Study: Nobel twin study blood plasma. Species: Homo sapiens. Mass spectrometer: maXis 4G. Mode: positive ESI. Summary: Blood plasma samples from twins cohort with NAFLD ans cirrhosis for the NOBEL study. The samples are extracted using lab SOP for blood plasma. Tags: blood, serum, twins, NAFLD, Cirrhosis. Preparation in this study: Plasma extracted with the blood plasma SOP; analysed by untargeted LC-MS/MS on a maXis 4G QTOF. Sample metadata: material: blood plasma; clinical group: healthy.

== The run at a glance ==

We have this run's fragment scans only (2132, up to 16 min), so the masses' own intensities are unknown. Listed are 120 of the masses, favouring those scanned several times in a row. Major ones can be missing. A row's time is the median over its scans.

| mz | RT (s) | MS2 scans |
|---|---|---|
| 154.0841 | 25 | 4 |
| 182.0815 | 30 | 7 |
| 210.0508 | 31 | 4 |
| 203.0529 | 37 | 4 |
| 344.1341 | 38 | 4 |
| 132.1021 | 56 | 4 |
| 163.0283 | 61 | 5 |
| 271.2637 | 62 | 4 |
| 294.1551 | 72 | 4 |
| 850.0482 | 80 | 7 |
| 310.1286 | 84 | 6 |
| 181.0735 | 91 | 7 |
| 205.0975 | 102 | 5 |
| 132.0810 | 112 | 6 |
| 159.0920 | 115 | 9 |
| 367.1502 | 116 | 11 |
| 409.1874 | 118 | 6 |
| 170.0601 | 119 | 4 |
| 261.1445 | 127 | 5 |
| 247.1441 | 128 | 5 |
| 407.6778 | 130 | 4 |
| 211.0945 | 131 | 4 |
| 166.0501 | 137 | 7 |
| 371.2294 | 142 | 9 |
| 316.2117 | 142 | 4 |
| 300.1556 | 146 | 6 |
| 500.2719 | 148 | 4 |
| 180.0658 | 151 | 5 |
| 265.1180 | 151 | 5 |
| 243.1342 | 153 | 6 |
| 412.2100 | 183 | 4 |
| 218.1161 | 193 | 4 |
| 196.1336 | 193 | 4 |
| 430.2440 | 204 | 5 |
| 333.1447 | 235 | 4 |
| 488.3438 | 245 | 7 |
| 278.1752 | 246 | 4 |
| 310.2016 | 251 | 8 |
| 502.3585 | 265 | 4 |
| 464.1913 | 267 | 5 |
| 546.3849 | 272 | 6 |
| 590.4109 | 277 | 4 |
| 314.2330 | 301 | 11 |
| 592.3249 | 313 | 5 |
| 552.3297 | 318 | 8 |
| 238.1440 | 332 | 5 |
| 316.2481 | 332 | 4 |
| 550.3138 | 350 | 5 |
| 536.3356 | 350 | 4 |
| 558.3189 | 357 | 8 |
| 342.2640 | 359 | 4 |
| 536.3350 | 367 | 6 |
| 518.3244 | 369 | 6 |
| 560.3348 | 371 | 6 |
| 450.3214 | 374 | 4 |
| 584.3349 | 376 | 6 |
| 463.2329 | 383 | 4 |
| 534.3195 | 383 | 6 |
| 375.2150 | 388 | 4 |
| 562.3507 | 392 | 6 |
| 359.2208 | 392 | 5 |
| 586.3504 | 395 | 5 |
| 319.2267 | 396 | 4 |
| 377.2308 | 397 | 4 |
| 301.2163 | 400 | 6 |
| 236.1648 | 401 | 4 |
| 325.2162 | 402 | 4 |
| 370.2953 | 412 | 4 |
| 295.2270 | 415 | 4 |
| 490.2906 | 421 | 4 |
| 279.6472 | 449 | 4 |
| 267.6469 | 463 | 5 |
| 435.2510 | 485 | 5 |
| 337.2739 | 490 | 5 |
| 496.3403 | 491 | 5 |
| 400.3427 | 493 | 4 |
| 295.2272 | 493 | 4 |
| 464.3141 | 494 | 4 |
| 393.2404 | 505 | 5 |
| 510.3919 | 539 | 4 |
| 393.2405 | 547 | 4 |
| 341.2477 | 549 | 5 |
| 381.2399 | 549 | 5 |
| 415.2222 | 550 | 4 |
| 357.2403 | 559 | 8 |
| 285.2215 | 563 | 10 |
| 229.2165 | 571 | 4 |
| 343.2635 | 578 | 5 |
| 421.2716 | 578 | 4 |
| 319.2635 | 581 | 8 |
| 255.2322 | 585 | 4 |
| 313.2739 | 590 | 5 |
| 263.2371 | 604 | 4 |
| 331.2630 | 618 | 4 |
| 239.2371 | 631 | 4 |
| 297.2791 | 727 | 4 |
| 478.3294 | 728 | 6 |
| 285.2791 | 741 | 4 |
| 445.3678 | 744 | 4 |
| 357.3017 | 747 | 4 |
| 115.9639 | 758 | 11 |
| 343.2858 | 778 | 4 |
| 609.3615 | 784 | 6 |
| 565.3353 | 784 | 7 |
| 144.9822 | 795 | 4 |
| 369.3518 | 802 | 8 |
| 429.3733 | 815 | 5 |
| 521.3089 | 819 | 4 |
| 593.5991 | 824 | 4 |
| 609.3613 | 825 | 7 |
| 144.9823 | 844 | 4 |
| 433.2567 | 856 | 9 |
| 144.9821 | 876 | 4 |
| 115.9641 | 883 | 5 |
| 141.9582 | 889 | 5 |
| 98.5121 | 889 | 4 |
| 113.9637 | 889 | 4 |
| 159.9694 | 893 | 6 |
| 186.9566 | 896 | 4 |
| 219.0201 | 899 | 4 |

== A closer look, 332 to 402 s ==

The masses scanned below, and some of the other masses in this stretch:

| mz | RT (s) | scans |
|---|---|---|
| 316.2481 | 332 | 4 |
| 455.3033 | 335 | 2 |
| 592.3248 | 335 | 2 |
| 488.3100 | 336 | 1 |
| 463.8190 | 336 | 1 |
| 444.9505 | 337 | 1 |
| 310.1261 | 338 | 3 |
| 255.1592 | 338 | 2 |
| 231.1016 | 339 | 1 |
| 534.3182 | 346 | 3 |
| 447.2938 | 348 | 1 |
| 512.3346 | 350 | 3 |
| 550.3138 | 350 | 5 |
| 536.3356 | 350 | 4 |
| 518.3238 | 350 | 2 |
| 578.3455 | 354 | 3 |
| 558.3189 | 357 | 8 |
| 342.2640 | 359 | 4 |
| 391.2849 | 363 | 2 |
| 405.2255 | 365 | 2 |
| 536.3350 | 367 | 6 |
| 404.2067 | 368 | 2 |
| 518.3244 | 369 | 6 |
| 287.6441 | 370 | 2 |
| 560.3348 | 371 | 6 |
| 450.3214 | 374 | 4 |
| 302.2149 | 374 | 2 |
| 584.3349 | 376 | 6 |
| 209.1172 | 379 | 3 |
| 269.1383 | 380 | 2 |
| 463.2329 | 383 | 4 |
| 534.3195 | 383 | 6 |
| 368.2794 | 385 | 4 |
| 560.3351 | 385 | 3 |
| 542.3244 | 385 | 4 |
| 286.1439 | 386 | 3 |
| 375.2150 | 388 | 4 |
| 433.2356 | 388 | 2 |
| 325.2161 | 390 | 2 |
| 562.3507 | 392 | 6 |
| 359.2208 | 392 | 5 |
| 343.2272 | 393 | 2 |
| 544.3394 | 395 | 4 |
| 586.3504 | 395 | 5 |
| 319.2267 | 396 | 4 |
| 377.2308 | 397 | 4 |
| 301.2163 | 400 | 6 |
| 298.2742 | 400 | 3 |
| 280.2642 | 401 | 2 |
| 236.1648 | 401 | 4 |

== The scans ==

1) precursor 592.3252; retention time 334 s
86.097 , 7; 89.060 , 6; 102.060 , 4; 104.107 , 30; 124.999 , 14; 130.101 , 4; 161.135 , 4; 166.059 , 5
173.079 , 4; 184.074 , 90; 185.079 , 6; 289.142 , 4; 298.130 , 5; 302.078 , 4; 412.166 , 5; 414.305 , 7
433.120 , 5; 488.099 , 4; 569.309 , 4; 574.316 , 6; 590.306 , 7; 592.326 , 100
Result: Fragments: 574.316 C28H49NO9P+, 302.078 C12H17NO6P+, 184.074 C5H15NO4P+, 104.107 C5H14NO+, 89.060 C4H9O2+, 86.097 C5H12N+. Ion C28H51NO10P+, likely [M+H]+ of C28H50NO10P; structure open.
Candidates for C28H50NO10P [M+H]+, with the chance of each: 2-(prostaglandin H2)-glycero-3-phosphocholine, CCCCCC(O)C=CC1C2CC(OO2)C1CC=CCCCC(=O)OC(CO)COP(=O)([O-])OCC[N+](C)(C)C 0.39; 2-(prostaglandin E2)-glycero-3-phosphocholine, CCCCCC(O)C=CC1C(O)CC(=O)C1CC=CCCCC(=O)OC(CO)COP(=O)([O-])OCC[N+](C)(C)C 0.38; other 0.23

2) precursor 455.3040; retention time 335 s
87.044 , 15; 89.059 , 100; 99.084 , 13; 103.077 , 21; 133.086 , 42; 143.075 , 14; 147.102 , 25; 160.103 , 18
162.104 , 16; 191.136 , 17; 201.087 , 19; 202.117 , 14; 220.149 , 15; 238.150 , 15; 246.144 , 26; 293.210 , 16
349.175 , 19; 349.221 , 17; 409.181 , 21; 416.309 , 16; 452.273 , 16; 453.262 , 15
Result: Peaks explained: 147.102 C7H15O3+, 133.086 C6H13O3+, 89.059 C4H9O2+. [M+H]+ of C22H46O7S; a weak lead is 2-[2-(2-hexadecoxyethoxy)ethoxy]ethyl hydrogen sulfate, CCCCCCCCCCCCCCCCOCCOCCOCCOS(=O)(=O)O or something close to it.

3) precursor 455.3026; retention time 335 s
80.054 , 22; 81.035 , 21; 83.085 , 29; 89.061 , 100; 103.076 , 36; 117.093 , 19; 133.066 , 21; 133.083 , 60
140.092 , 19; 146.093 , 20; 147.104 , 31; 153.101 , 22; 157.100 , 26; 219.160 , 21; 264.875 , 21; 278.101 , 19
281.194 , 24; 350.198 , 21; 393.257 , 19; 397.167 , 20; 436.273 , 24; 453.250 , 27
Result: Small ions: 83.085 C6H11+.

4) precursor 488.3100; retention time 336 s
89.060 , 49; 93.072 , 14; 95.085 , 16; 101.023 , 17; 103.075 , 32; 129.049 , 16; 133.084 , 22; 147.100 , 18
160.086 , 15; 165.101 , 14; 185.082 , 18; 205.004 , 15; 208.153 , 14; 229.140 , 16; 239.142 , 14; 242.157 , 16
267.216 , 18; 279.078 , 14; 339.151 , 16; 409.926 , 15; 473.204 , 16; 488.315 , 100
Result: Small ions: 103.075 C5H11O2+, 101.023 C4H5O3+, 95.085 C7H11+, 89.060 C4H9O2+.

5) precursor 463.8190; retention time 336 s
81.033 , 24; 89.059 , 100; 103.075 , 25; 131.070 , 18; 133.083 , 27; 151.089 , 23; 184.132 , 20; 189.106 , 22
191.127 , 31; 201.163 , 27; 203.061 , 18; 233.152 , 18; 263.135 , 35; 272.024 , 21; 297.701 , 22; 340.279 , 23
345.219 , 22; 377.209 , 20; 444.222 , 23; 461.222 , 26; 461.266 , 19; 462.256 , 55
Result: Small ions: 131.070 C6H11O3+, 103.075 C5H11O2+.

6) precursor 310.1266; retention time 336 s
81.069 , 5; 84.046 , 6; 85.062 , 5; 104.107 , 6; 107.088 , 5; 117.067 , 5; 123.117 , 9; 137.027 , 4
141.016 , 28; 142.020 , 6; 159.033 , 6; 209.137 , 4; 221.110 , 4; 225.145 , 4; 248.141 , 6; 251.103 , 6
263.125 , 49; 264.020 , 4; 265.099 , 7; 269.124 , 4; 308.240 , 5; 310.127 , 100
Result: Assigned ions: 141.016 C4H6NaO4+, 123.117 C9H15+. Best ion formula, uncertain: C13H21NNaO6+.

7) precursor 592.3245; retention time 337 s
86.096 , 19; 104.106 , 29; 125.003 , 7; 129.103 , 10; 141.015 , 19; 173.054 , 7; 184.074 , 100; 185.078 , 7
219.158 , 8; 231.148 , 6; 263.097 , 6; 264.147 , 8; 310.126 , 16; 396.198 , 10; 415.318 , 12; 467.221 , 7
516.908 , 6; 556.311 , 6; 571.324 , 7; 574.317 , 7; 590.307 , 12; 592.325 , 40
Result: Assigned ions: 184.074 C5H15NO4P+, 86.096 C5H12N+. Ion C28H51NO10P+, likely [M+H]+ of C28H50NO10P; structure open.
Candidates for C28H50NO10P [M+H]+, with the chance of each: 2-(prostaglandin H2)-glycero-3-phosphocholine, CCCCCC(O)C=CC1C2CC(OO2)C1CC=CCCCC(=O)OC(CO)COP(=O)([O-])OCC[N+](C)(C)C 0.39; 2-(prostaglandin E2)-glycero-3-phosphocholine, CCCCCC(O)C=CC1C(O)CC(=O)C1CC=CCCCC(=O)OC(CO)COP(=O)([O-])OCC[N+](C)(C)C 0.33; other 0.28

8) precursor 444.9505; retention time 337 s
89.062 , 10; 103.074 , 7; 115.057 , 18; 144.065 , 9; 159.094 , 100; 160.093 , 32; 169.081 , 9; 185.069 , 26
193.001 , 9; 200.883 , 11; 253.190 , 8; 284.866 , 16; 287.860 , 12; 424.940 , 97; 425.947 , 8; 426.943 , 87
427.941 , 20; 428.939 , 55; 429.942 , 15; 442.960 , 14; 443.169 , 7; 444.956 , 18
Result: Small ions: 144.065 C6H10NO3+.

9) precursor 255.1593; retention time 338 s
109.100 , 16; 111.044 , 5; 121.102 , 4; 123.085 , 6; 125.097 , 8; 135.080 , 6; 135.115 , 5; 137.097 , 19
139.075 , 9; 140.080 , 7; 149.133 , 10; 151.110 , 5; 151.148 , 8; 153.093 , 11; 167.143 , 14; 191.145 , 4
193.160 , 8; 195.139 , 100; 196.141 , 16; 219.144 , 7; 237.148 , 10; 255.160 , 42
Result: Neutral losses: C2H4O2 to 195.139. Peaks explained: 237.148 C14H21O3+, 167.143 C11H19O+. Best ion formula, uncertain: C14H23O4+.

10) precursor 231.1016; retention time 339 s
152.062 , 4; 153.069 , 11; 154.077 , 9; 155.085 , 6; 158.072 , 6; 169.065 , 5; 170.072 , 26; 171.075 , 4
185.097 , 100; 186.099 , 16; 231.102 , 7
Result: Assigned product ions: 185.097 C13H13O+, 169.065 C12H9O+, 155.085 C12H11+, 153.069 C12H9+. Ion C14H15O3+, likely [M+H]+ of C14H14O3; structure open.

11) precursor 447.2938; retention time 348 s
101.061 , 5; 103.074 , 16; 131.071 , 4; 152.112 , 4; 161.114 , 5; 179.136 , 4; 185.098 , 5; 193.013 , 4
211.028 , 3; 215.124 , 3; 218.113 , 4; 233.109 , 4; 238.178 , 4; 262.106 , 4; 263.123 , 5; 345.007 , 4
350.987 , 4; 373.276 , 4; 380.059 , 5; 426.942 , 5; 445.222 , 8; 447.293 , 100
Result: Small ions: 131.071 C6H11O3+.

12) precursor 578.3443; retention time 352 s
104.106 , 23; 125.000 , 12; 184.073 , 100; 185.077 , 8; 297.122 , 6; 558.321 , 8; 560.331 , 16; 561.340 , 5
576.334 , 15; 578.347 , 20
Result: Peaks explained: 184.073 C5H15NO4P+, 125.000 C2H6O4P+, 104.106 C5H14NO+. Ion C28H53NO9P+, likely [M+H]+ of C28H52NO9P; structure open.

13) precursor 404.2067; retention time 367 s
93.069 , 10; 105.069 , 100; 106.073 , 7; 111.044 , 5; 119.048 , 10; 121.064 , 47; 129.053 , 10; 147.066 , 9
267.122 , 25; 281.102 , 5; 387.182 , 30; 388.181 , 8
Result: Assigned ions: 387.182 C22H27O6+, 267.122 C14H19O5+, 147.066 C6H11O4+, 121.064 C8H9O+, 105.069 C8H9+, 93.069 C7H9+. Ion C22H30NO6+, likely [M+NH4]+ of C22H26O6; structure open.
Candidates for C22H26O6 [M+NH4]+, with the chance of each: Cc1ccc(C2OC3COC(c4ccc(C)cc4)OC3C(C(O)CO)O2)cc1 0.47; Cc1cccc(C2OC3COC(c4cccc(C)c4)OC3C(C(O)CO)O2)c1 0.06; Cc1ccccc1C1OC2COC(c3ccccc3C)OC2C(C(O)CO)O1 0.05; Cc1ccc(C2OCC(C3OC(c4ccc(C)cc4)OC3C(O)CO)O2)cc1 0.04; other 0.38

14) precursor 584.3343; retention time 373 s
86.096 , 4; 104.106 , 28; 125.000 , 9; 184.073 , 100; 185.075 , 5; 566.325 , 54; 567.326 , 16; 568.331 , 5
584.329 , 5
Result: Assigned ions: 566.325 C30H49NO7P+, 184.073 C5H15NO4P+, 125.000 C2H6O4P+, 104.106 C5H14NO+, 86.096 C5H12N+. Ion C30H51NO8P+, likely [M+H]+ of C30H50NO8P; structure open.

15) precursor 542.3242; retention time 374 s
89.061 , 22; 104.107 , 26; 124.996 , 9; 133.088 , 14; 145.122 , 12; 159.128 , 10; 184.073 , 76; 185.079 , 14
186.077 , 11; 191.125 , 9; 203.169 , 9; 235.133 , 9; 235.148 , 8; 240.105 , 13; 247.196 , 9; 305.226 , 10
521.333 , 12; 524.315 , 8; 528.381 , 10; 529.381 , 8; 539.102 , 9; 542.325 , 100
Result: Fragment formulas: 184.073 C5H15NO4P+, 104.107 C5H14NO+. Fragments are those of a lysophosphatidylcholine. Mass fits LPC 20:5, C28H48NO7P, as [M+H]+.

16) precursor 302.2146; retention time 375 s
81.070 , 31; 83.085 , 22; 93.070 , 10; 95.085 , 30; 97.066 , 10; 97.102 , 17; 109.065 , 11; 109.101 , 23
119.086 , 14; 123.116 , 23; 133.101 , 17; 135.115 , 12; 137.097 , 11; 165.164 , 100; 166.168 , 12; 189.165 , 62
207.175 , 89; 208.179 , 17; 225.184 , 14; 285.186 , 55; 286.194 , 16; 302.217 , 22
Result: Assigned product ions: 207.175 C14H23O+, 165.164 C12H21+, 123.116 C9H15+, 109.101 C8H13+, 95.085 C7H11+, 81.070 C6H9+. Ion formula C16H32NO2S+; adduct and structure open.

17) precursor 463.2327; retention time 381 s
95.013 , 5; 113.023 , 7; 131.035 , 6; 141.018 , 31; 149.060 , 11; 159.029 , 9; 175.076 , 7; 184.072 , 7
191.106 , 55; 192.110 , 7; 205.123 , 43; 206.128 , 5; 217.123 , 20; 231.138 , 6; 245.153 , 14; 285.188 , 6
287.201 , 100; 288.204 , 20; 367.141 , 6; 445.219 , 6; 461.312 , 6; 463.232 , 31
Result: Assigned product ions: 287.201 C19H27O2+, 205.123 C13H17O2+, 191.106 C12H15O2+, 141.018 C6H5O4+. Ion formula C25H35O8+; adduct and structure open.

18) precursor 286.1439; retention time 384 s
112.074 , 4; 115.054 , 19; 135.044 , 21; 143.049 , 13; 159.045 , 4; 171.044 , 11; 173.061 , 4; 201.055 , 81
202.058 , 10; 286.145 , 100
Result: Assigned ions: 201.055 C12H9O3+, 171.044 C11H7O2+, 159.045 C10H7O2+, 143.049 C10H7O+, 135.044 C8H7O2+, 115.054 C9H7+. [M+H]+, C17H19NO3, O=C(C=CC=Cc1ccc2c(c1)OCO2)N1CCCCC1, Piperine [level 2]

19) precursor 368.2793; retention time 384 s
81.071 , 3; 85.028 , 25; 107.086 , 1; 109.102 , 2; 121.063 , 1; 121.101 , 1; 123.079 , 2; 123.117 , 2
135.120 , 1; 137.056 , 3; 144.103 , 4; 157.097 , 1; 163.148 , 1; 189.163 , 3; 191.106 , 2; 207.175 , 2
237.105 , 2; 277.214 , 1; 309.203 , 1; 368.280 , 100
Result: Ion formula C21H38NO4+; adduct and structure open.

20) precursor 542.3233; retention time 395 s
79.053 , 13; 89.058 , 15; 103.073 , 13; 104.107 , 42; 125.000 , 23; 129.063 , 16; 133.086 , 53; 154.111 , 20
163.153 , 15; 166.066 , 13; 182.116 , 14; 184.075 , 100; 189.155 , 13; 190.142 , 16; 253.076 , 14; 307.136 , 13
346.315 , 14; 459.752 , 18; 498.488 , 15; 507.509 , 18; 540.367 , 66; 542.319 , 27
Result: Fragments: 125.000 C2H6O4P+, 104.107 C5H14NO+. [M+H]+ of LPC 20:5, C28H48NO7P (rule-based lipid annotation).

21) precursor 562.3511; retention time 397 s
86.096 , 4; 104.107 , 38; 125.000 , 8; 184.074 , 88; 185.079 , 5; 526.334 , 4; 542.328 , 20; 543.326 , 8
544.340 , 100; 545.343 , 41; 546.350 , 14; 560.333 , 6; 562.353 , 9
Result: Neutral losses: H2O to 544.340. Fragment formulas: 544.340 C28H51NO7P+, 184.074 C5H15NO4P+, 104.107 C5H14NO+. Probably PC 20:2, C28H52NO8P, as [M+H]+.

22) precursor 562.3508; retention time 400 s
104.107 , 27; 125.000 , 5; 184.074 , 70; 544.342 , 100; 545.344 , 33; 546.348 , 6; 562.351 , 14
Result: Fragment formulas: 544.342 C28H51NO7P+, 184.074 C5H15NO4P+, 104.107 C5H14NO+. Probably PC 20:2, C28H52NO8P, as [M+H]+.

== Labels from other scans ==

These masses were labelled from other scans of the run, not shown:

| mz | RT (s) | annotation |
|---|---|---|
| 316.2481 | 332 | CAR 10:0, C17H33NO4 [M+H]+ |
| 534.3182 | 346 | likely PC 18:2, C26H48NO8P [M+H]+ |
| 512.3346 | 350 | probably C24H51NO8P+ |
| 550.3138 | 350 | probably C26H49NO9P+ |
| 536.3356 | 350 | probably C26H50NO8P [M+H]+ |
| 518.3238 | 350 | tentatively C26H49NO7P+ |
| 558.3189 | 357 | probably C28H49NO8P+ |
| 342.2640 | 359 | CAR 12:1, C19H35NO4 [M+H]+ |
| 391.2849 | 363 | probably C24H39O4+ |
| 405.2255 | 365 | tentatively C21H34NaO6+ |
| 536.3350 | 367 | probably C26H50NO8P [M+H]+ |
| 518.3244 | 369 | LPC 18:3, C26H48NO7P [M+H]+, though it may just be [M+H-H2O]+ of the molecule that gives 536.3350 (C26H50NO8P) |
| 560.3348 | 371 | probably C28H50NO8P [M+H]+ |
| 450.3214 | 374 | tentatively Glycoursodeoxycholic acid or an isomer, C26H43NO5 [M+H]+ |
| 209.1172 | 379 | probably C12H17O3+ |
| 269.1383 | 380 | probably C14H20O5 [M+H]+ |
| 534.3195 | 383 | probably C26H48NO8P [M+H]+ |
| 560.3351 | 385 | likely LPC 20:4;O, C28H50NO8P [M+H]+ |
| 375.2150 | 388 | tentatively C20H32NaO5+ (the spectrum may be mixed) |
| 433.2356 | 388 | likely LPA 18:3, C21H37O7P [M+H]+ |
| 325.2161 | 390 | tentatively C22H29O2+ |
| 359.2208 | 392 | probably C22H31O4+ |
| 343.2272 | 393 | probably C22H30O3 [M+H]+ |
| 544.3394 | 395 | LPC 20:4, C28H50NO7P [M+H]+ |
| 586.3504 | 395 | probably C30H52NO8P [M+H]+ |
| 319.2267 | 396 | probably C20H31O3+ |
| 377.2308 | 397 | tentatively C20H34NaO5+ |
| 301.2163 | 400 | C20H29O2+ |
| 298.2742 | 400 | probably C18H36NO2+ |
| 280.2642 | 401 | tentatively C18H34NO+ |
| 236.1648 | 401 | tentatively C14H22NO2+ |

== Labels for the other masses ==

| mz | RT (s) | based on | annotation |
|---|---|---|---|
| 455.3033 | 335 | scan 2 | tentatively 2-[2-(2-hexadecoxyethoxy)ethoxy]ethyl hydrogen sulfate or an isomer, C22H46O7S [M+H]+, usually a lab contaminant |
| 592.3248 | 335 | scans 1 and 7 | probably C28H50NO10P [M+H]+ |
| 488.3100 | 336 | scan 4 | unassigned |
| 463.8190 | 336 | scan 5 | unassigned |
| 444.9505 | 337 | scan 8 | unassigned |
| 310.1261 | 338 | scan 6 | tentatively C13H21NNaO6+ |
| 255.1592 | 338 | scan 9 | tentatively C14H23O4+ |
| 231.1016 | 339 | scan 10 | probably C14H14O3 [M+H]+ |
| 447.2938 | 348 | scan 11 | unassigned |
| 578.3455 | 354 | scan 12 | probably C28H52NO9P [M+H]+ |
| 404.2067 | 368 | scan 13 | probably C22H26O6 [M+NH4]+ |
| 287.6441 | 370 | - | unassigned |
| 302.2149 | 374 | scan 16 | C16H32NO2S+ |
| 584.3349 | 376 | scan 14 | probably C30H50NO8P [M+H]+ |
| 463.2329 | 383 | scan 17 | C25H35O8+ |
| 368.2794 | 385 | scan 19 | C21H38NO4+ |
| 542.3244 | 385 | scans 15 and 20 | LPC 20:5, C28H48NO7P [M+H]+ |
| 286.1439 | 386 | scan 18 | putatively Piperine, C17H19NO3 [M+H]+ |
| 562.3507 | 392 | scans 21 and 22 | likely PC 20:2, C28H52NO8P [M+H]+ |